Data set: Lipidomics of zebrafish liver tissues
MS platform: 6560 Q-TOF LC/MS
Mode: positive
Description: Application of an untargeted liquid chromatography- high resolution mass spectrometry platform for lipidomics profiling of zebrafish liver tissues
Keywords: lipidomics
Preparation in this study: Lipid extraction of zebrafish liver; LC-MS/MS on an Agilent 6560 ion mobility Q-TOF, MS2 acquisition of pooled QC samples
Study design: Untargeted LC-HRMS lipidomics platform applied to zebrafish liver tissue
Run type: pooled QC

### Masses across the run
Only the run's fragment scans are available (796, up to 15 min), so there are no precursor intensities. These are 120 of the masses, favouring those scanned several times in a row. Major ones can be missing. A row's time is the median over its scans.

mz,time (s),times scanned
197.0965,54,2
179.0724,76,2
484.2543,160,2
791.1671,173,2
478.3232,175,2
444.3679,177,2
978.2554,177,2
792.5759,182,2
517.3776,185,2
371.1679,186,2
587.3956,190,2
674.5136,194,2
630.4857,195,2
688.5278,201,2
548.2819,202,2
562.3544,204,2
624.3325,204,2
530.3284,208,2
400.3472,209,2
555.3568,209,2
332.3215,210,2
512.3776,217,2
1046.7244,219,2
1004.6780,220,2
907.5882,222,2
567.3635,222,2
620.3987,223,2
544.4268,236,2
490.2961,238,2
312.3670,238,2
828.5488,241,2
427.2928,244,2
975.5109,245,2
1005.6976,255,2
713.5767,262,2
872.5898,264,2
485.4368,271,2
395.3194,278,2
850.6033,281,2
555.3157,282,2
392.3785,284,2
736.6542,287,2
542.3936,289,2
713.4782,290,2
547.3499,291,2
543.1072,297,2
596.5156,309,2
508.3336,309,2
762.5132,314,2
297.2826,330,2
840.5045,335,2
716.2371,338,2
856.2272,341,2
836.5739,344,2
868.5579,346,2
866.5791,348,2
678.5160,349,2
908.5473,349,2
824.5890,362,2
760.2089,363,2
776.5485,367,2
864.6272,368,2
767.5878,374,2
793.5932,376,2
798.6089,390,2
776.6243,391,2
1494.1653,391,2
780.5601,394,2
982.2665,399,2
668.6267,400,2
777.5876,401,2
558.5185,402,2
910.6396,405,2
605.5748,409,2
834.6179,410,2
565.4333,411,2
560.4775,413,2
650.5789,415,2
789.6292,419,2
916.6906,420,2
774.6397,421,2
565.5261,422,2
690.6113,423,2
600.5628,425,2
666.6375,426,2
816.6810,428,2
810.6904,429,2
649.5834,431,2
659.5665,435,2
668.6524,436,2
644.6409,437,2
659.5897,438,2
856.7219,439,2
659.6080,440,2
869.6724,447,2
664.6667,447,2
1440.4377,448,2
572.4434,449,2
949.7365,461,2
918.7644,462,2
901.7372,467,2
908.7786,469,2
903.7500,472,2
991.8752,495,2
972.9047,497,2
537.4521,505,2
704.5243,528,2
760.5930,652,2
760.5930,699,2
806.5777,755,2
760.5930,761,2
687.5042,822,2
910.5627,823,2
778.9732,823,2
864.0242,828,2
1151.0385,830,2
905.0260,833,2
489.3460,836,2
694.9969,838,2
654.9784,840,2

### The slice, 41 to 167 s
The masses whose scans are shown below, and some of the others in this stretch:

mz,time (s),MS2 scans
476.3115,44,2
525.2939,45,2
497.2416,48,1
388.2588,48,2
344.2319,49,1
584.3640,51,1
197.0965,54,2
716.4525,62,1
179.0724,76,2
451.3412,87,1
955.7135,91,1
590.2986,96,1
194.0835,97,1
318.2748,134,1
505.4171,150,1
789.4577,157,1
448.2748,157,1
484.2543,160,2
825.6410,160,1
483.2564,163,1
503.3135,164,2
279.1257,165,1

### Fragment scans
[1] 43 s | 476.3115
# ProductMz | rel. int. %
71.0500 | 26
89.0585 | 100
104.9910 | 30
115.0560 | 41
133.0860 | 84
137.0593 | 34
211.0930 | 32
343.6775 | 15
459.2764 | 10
[M+NH4]+ of C20H42O11, probably decaethylene glycol, OCCOCCOCCOCCOCCOCCOCCOCCOCCOCCO. (p = 0.85). Likely class: Organooxygen compounds.
Peak formulas, by exact mass: m/z 71.0500 C4H7O+; m/z 89.0585 C4H9O2+ (piece *CCOCCO); m/z 133.0860 C6H13O3+ (piece *CCOCCOCCO); m/z 137.0593 C8H9O2+; m/z 459.2764 C20H43O11+
Structure candidates for C20H42O11 [M+NH4]+, most likely first: decaethylene glycol, OCCOCCOCCOCCOCCOCCOCCOCCOCCOCCO: 0.85; something else: 0.15

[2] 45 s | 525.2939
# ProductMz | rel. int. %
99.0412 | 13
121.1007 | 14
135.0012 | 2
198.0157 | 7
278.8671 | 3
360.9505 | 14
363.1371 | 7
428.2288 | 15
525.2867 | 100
Best ion formula, uncertain: C22H46NaO12+. Another ion of the same compound would help confirm this.

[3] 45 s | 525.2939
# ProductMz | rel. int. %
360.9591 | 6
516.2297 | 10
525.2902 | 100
Best ion formula, uncertain: C22H46NaO12+. Another ion of the same compound would help confirm this.

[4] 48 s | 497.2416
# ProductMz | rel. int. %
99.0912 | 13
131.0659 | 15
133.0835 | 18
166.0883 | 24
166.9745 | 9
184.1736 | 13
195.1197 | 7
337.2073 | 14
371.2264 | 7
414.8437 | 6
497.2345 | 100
Comes out with scan 1, and together they fit one molecule, C20H42O11, as [M+NH4]+ there and [M+K]+ here. That would make the ion C20H42KO11+.

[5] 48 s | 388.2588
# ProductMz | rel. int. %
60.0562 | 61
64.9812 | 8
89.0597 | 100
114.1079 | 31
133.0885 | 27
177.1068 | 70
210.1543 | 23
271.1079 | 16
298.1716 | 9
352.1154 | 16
Ion formula C16H38NO9+; adduct and structure open. A better scan would help confirm this. (p = 0.97).
Peak formulas, by exact mass: m/z 89.0597 C4H9O2+

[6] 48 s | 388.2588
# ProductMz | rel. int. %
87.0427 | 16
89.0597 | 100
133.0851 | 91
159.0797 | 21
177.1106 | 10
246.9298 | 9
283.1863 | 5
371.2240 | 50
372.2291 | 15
[M+NH4]+ of C16H34O9, probably Octaethylene glycol, OCCOCCOCCOCCOCCOCCOCCOCCO. (p = 0.89). Likely class: Organooxygen compounds.
Peak formulas, by exact mass: m/z 89.0597 C4H9O2+ (piece *CCOCCO); m/z 133.0851 C6H13O3+ (piece *CCOCCOCCO); m/z 159.0797 C11H11O+
Structure candidates for C16H34O9 [M+NH4]+, most likely first: Octaethylene glycol, OCCOCCOCCOCCOCCOCCOCCOCCO: 0.89; something else: 0.11

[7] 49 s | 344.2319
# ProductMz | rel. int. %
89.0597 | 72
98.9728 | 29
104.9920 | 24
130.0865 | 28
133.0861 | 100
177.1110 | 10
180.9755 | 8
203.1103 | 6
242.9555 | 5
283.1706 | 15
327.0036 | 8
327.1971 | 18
Best ion formula, uncertain: C14H34NO8+. The call may need more than this one scan. (p = 0.59).
Peak formulas, by exact mass: m/z 89.0597 C4H9O2+; m/z 133.0861 C6H13O3+; m/z 177.1110 C8H17O4+

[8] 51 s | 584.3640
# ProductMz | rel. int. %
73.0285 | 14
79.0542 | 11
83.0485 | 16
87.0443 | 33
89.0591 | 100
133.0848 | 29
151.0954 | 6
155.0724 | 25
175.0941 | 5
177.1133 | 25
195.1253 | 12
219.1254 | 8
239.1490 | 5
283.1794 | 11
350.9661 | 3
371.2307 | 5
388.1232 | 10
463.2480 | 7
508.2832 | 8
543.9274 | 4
By mass alone: 89.0591 C4H9O2+, 87.0443 C4H7O2+, 79.0542 C6H7+, 73.0285 C3H5O2+. Commonly read as 89.0591 (polyethylene glycol unit), though other structures fit. No formula scored well. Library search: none.

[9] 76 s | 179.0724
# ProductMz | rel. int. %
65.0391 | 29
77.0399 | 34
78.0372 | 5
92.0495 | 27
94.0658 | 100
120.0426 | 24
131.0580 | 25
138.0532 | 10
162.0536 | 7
By mass alone: 65.0391 C5H5+. No formula scored well. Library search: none.

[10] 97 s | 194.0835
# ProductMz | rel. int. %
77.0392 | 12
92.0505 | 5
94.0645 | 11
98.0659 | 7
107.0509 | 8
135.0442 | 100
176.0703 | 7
C10H12NO3+; most likely C10H11NO3 as [M+H]+. No structure assigned. (p = 0.83).
Peak formulas, by exact mass: m/z 77.0392 C6H5+; m/z 94.0645 C6H8N+; m/z 135.0442 C8H7O2+; m/z 176.0703 C10H10NO2+
Structure candidates for C10H11NO3 [M+H]+, most likely first: 4-(acetamidomethyl)benzoic acid, CC(=O)NCc1ccc(C(=O)O)cc1: 0.15; something else: 0.85

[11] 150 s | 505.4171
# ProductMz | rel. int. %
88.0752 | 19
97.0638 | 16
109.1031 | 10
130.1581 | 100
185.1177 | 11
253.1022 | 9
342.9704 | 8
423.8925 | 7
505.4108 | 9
By mass alone: 130.1581 C8H20N+, 88.0752 C4H10NO+. Ranked ion formulas (unconfirmed): C34H53N2O+ 0.12. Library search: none.

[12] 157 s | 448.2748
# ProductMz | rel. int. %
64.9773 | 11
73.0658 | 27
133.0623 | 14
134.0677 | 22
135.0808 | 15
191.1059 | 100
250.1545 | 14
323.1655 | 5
By mass alone: 135.0808 C9H11O+, 73.0658 C4H9O+. No formula scored well. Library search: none.

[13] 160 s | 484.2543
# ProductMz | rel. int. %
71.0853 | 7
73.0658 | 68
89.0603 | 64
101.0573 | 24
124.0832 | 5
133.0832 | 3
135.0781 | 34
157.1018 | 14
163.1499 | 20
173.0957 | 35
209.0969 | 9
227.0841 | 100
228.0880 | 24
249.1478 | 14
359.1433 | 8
By mass alone: 157.1018 C12H13+, 89.0603 C4H9O2+, 73.0658 C4H9O+, 71.0853 C5H11+. Commonly read as 89.0603 (polyethylene glycol unit), though other structures fit. No formula scored well. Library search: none.

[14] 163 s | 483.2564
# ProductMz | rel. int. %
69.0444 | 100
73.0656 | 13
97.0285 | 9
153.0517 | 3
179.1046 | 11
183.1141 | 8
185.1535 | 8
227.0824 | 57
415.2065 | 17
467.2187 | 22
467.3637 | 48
By mass alone: 73.0656 C4H9O+, 69.0444 C3H5N2+. No formula scored well. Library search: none.

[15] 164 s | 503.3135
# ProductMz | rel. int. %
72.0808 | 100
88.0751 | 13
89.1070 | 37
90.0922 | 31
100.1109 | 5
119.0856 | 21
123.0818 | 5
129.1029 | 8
By mass alone: 129.1029 C6H13N2O+, 119.0856 C9H11+, 100.1109 C6H14N+, 90.0922 C4H12NO+, 89.1070 C4H13N2+, 88.0751 C4H10NO+, 72.0808 C4H10N+. Ranked ion formulas (unconfirmed): C21H48N2O9P+ 0.12; C28H43N2O6+ 0.10. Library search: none.

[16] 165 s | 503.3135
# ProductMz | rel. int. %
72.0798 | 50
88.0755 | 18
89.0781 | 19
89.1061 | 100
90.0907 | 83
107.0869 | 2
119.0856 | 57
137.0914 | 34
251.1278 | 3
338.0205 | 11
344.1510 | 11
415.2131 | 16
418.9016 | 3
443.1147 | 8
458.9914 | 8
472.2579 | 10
By mass alone: 119.0856 C9H11+, 90.0907 C4H12NO+, 88.0755 C4H10NO+, 72.0798 C4H10N+. No formula scored well. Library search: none.

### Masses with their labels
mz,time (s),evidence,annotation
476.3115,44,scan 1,"likely decaethylene glycol, C20H42O11 [M+NH4]+, usually a lab contaminant"
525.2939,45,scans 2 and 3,tentatively C22H46NaO12+
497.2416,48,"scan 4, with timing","probably [M+K]+ of the molecule that gives 476.3115 (likely decaethylene glycol), usually a lab contaminant"
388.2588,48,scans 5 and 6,"likely Octaethylene glycol, C16H34O9 [M+NH4]+, usually a lab contaminant"
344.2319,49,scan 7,tentatively C14H34NO8+
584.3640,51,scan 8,unknown
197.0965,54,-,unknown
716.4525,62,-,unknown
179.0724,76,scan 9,unknown
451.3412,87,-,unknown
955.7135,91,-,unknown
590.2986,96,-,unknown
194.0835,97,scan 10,probably C10H11NO3 [M+H]+
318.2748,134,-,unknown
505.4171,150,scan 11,unknown
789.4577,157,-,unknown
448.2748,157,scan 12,unknown
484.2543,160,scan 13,unknown
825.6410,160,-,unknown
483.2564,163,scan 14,unknown
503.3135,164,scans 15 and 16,unknown
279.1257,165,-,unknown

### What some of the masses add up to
- At 44 s, 2 masses probably come from one molecule, likely decaethylene glycol (C20H42O11), usually a lab contaminant: 476.3115 [M+NH4]+ and 497.2416 [M+K]+.